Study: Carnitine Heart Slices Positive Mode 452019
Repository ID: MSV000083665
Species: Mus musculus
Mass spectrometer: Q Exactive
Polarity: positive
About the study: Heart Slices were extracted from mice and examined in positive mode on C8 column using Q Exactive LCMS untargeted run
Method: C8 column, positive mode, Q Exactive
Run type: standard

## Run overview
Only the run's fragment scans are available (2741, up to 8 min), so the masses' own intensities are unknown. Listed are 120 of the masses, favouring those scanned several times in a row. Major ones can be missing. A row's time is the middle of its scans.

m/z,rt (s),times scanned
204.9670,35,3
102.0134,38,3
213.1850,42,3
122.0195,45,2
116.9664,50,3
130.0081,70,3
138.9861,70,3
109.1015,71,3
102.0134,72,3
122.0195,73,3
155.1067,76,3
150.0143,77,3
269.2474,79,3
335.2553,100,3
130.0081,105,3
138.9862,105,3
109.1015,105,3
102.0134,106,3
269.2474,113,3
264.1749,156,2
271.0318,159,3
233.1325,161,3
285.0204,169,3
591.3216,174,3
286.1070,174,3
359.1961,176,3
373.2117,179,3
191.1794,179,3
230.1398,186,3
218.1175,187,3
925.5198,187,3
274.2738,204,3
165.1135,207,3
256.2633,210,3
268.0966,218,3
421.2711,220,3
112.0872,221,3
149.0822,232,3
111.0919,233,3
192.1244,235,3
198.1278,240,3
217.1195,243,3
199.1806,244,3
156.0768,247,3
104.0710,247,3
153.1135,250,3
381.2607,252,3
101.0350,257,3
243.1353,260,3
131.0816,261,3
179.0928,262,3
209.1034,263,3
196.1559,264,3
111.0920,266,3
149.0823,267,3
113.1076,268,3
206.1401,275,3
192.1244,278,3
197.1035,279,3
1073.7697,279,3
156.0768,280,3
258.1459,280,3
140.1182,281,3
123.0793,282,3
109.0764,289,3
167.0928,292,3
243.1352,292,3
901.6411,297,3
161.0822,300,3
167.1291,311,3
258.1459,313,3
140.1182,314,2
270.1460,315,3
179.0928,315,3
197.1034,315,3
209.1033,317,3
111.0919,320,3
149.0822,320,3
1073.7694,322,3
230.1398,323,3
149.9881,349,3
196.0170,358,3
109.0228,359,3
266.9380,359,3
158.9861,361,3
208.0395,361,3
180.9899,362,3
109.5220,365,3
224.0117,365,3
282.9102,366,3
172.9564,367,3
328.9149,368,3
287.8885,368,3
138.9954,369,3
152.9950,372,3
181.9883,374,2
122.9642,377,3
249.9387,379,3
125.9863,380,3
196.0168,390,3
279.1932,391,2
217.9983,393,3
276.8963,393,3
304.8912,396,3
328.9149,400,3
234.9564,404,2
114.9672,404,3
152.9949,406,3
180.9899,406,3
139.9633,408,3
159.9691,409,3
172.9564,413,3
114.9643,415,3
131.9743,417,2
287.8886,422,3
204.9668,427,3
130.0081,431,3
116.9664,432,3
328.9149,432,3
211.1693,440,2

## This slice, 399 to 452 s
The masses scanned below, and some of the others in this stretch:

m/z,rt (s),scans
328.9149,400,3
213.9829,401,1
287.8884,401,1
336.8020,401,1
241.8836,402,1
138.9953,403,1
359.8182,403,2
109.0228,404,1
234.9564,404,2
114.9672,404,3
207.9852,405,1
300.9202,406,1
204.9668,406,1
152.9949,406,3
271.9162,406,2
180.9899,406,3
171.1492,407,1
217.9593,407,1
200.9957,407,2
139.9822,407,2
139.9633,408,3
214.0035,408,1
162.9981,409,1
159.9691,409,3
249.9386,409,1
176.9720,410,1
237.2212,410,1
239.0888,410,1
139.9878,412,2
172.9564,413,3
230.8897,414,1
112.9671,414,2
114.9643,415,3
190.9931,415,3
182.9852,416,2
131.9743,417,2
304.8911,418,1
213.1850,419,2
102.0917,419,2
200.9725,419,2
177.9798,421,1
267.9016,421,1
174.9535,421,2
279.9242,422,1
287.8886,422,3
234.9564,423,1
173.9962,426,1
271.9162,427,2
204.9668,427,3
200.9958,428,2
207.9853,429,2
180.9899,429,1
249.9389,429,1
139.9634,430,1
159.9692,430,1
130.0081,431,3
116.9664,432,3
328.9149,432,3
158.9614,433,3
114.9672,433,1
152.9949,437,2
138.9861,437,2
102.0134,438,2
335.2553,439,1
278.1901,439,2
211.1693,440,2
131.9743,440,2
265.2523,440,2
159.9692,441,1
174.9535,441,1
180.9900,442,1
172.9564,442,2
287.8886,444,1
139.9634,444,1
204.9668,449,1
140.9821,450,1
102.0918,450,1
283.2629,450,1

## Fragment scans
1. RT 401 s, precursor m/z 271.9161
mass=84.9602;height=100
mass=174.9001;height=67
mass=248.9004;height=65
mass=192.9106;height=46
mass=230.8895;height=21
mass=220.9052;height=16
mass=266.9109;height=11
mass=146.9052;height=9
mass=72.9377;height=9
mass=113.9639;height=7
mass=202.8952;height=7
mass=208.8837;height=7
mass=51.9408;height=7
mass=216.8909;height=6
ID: Reads as inorganic or metal-containing ion.

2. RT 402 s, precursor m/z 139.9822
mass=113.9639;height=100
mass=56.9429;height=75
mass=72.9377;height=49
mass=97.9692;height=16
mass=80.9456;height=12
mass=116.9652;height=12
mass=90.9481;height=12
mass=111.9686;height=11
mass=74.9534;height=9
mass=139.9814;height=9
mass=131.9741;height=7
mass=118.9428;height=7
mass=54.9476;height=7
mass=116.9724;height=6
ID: Reads as inorganic or metal-containing ion.

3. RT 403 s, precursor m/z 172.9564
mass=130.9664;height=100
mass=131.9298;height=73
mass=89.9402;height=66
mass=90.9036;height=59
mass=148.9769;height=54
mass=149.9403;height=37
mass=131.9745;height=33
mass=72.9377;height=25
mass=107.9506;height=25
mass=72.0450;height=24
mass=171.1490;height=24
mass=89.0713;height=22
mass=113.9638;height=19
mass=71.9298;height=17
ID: Reads as inorganic or metal-containing ion.

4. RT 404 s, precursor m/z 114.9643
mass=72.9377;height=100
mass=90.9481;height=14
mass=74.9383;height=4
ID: Reads as inorganic or metal-containing ion.

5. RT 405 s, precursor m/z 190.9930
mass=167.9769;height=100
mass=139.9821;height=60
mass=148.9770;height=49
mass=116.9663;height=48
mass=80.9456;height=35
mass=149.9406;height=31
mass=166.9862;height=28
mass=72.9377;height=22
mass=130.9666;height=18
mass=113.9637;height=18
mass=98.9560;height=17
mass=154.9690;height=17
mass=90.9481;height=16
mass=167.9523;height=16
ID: Reads as inorganic or metal-containing ion.

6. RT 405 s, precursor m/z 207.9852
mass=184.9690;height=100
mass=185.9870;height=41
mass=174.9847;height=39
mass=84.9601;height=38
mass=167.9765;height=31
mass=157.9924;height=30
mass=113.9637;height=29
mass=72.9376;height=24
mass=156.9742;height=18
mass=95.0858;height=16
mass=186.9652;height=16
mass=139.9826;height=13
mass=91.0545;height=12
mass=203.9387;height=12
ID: Reads as inorganic or metal-containing ion.

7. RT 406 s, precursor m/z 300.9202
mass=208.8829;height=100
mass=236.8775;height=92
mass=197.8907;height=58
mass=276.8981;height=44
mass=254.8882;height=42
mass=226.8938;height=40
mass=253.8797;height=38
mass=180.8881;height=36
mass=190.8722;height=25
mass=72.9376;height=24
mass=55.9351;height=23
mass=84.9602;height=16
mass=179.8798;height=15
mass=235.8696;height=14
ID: Reads as inorganic or metal-containing ion.

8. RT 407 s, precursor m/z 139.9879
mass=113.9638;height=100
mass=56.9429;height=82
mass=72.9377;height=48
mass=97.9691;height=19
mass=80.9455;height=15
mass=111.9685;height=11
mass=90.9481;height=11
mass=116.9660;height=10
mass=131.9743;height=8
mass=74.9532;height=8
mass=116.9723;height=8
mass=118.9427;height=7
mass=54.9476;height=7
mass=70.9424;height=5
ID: Reads as inorganic or metal-containing ion.

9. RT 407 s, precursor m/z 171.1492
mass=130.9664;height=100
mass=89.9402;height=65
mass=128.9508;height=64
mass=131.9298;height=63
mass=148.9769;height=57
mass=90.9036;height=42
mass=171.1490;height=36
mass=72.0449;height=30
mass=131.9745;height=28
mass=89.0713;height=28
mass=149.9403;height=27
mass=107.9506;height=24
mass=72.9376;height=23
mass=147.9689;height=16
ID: Ion formula probably C9H19N2O+. The call may need more than this one scan. Much of the strong signal is not assigned to this ion.

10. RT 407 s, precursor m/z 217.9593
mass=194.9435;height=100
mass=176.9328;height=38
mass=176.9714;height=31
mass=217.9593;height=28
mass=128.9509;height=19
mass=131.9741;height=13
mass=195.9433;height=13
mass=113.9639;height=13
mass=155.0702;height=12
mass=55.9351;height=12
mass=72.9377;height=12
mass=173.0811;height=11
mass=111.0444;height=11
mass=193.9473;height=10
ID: Reads as inorganic or metal-containing ion.

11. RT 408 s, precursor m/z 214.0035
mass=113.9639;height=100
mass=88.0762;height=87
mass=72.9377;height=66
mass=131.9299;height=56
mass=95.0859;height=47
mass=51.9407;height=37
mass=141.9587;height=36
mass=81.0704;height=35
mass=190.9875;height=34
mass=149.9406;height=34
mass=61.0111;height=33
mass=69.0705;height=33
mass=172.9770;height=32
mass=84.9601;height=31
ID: Reads as iron adduct ion (FeC6H10N2O3+). A better scan would help confirm this.

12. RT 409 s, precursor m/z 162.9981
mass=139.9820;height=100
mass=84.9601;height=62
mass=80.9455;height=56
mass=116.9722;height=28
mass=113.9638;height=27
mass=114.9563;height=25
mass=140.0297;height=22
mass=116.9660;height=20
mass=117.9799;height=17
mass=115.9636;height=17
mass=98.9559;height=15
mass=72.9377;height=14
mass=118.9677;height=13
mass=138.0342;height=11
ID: Reads as inorganic or metal-containing ion.

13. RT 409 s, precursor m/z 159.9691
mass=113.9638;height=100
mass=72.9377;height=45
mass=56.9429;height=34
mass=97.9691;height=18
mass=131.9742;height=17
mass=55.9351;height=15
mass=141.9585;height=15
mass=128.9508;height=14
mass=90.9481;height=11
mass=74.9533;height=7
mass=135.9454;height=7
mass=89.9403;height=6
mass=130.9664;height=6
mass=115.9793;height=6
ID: Reads as inorganic or metal-containing ion.

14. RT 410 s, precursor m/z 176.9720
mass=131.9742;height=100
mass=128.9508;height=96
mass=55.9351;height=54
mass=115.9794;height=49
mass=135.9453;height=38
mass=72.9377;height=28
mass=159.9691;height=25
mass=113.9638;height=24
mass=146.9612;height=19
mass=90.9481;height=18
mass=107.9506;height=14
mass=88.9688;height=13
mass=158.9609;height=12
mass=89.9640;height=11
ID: Reads as inorganic or metal-containing ion.

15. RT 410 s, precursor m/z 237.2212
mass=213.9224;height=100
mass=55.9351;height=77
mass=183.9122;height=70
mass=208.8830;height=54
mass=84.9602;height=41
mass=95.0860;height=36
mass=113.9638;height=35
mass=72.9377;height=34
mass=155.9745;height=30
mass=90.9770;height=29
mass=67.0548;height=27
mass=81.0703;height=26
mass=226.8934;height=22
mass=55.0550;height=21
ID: Ion C16H29O+, likely [M+H]+ of C16H28O; structure open. Much of the strong signal is not assigned to this ion.

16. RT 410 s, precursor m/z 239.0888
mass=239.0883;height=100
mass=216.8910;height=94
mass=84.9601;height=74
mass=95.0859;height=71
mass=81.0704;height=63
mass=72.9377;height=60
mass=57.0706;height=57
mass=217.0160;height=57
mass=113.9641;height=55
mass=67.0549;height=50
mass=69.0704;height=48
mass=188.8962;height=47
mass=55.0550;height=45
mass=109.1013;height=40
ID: Ion formula probably C10H16NaO5+. The call may need more than this one scan.

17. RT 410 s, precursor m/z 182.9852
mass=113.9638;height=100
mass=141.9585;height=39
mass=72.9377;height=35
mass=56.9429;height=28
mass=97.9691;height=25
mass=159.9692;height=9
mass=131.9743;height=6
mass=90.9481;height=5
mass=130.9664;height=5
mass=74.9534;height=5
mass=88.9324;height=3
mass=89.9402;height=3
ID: Reads as inorganic or metal-containing ion.

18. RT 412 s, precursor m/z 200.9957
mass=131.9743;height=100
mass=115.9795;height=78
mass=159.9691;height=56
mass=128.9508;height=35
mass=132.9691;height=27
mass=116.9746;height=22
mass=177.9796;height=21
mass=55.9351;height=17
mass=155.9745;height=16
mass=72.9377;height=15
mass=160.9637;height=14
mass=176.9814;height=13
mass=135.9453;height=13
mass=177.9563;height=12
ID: Reads as inorganic or metal-containing ion.

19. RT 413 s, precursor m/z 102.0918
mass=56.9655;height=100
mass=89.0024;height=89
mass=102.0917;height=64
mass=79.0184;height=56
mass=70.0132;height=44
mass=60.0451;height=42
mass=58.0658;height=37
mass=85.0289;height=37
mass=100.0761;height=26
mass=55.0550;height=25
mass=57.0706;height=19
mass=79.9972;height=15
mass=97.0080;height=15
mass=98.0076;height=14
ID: Ion formula probably C5H12NO+. Much of the strong signal is not assigned to this ion.

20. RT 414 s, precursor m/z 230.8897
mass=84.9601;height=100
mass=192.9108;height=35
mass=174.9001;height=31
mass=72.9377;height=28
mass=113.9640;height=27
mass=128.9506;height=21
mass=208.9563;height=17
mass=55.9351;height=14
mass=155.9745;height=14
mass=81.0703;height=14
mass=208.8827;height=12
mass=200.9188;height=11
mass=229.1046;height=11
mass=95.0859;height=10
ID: Ion formula probably C4HBrNaO5+. Much of the strong signal is not assigned to this ion.

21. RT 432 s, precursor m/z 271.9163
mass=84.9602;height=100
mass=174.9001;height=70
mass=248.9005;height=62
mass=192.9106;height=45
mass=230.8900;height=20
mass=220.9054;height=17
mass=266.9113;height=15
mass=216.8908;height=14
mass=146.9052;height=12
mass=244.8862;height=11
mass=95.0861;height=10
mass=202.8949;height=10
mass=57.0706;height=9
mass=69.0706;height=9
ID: Reads as inorganic or metal-containing ion.

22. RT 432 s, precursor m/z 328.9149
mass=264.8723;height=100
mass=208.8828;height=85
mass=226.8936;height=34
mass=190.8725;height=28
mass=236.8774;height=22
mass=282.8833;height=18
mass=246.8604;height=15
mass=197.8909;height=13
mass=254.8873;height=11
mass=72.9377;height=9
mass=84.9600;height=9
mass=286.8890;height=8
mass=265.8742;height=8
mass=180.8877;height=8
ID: Reads as inorganic or metal-containing ion.

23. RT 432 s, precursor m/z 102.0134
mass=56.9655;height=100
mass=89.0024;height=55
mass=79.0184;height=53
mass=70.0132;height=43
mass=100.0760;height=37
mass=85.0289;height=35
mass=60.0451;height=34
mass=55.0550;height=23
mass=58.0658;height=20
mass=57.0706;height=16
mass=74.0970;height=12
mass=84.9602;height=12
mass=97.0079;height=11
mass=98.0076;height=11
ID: Formula: undetermined. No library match.

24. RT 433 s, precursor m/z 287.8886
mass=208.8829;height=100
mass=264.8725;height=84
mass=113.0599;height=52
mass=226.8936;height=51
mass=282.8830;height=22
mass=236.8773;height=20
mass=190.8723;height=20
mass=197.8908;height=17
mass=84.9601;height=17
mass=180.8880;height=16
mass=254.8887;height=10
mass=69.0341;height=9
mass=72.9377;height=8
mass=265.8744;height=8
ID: Reads as inorganic or metal-containing ion.

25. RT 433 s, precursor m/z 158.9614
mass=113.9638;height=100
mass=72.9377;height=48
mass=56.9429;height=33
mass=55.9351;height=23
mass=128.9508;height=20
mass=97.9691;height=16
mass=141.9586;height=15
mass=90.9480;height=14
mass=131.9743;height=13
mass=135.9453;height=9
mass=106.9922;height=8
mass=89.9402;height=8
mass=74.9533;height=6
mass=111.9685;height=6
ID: Reads as salt cluster ion.

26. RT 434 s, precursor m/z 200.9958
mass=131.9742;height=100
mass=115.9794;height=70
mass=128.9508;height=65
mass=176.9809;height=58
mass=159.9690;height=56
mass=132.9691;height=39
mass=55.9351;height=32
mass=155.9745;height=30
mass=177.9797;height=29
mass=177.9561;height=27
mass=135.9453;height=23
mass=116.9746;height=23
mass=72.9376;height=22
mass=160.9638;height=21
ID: Reads as inorganic or metal-containing ion.

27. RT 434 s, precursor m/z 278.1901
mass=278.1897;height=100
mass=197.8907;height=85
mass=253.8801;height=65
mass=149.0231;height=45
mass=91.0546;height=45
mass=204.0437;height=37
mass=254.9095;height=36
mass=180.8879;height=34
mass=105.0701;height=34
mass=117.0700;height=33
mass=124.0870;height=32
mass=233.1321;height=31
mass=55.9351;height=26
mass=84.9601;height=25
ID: Composition C20H24N+; not identified further. Much of the strong signal is not assigned to this ion.

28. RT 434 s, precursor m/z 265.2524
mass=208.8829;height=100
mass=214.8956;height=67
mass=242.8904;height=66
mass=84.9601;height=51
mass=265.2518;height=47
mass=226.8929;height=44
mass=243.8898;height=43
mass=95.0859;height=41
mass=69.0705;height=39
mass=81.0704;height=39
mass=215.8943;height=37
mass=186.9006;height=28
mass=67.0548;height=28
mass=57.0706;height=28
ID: Composition C18H33O+; not identified further. A better scan would help confirm this. Much of the strong signal is not assigned to this ion.

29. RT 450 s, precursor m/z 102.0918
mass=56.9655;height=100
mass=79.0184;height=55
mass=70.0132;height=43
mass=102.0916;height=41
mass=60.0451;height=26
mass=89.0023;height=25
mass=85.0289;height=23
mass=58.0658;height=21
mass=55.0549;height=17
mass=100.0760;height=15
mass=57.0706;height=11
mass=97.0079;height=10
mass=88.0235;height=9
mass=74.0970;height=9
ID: Ion formula probably C5H12NO+. Much of the strong signal is not assigned to this ion.

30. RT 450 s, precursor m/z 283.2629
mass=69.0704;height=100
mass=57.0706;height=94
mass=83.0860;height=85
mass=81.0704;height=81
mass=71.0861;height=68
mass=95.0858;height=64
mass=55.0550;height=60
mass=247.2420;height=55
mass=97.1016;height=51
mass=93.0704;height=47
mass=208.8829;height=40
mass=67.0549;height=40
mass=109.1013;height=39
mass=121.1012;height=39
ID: Ion C18H35O2+, likely [M+H]+ of C18H34O2; structure open. Class: Fatty Acyls.
Peak assignments: 55.0550 C4H7+; 57.0706 C4H9+; 67.0549 C5H7+; 69.0704 C5H9+; 71.0861 C5H11+; 81.0704 C6H9+; 83.0860 C6H11+; 93.0704 C7H9+; 95.0858 C7H11+; 97.1016 C7H13+; 109.1013 C8H13+; 121.1012 C9H13+; 247.2420 C18H31+

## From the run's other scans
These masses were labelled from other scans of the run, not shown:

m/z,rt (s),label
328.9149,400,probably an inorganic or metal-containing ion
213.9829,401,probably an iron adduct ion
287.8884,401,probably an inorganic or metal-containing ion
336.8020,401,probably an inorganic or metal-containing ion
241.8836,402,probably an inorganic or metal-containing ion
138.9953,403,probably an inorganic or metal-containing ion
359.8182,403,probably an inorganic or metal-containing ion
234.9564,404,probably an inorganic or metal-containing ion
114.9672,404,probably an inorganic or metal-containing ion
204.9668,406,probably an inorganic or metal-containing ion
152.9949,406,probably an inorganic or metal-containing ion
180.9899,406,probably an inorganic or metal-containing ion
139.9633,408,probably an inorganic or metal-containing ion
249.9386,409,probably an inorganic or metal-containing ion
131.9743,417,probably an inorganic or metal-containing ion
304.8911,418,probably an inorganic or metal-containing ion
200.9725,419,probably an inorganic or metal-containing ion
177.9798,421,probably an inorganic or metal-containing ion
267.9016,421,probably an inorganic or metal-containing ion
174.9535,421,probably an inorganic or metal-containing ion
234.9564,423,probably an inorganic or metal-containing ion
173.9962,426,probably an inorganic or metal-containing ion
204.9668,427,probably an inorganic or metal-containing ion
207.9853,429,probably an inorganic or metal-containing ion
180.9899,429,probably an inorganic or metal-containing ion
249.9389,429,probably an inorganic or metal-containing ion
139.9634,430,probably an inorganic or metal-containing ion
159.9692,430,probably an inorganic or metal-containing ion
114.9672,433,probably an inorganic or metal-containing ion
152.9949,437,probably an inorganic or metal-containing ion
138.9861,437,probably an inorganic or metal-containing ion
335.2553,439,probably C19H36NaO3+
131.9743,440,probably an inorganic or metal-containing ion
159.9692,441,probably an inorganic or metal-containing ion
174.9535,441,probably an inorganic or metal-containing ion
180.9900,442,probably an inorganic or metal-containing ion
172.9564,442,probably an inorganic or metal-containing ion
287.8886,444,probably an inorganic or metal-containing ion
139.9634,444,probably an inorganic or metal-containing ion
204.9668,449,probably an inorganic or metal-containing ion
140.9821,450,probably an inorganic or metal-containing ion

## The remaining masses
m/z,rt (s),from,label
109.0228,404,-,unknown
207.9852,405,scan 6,probably an inorganic or metal-containing ion
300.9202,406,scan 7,probably an inorganic or metal-containing ion
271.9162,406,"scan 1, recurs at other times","probably an inorganic or metal-containing ion (perhaps background, or a peak's tail)"
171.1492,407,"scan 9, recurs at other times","tentatively C9H19N2O+ (the spectrum may be mixed) (perhaps background, or a peak's tail)"
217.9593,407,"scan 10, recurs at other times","probably an inorganic or metal-containing ion (perhaps background, or a peak's tail)"
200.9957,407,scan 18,probably an inorganic or metal-containing ion
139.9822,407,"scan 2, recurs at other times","probably an inorganic or metal-containing ion (perhaps background, or a peak's tail)"
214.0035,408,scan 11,probably an iron adduct ion
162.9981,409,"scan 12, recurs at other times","probably an inorganic or metal-containing ion (perhaps background, or a peak's tail)"
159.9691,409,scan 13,probably an inorganic or metal-containing ion
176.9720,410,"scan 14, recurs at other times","probably an inorganic or metal-containing ion (perhaps background, or a peak's tail)"
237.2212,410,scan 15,probably C16H28O [M+H]+ (the spectrum may be mixed)
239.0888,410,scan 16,tentatively C10H16NaO5+
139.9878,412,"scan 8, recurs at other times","probably an inorganic or metal-containing ion (perhaps background, or a peak's tail)"
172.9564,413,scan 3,probably an inorganic or metal-containing ion
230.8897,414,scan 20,tentatively C4HBrNaO5+ (the spectrum may be mixed)
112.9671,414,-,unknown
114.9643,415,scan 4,probably an inorganic or metal-containing ion
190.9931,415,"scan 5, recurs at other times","probably an inorganic or metal-containing ion (perhaps background, or a peak's tail)"
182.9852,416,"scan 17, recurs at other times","probably an inorganic or metal-containing ion (perhaps background, or a peak's tail)"
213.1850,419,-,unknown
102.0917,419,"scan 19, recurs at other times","tentatively C5H12NO+ (the spectrum may be mixed) (perhaps background, or a peak's tail)"
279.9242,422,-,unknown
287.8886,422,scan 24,probably an inorganic or metal-containing ion
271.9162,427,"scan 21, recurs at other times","probably an inorganic or metal-containing ion (perhaps background, or a peak's tail)"
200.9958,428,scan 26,probably an inorganic or metal-containing ion
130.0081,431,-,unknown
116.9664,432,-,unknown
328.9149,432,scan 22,probably an inorganic or metal-containing ion
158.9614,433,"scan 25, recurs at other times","probably a salt cluster ion (perhaps background, or a peak's tail)"
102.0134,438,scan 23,unknown
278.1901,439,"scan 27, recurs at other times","probably C20H24N+ (the spectrum may be mixed) (perhaps background, or a peak's tail)"
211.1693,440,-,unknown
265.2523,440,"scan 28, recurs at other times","probably C18H33O+ (the spectrum may be mixed) (perhaps background, or a peak's tail)"
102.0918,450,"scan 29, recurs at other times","tentatively C5H12NO+ (the spectrum may be mixed) (perhaps background, or a peak's tail)"
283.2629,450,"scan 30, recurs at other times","probably C18H34O2 [M+H]+ (perhaps background, or a peak's tail)"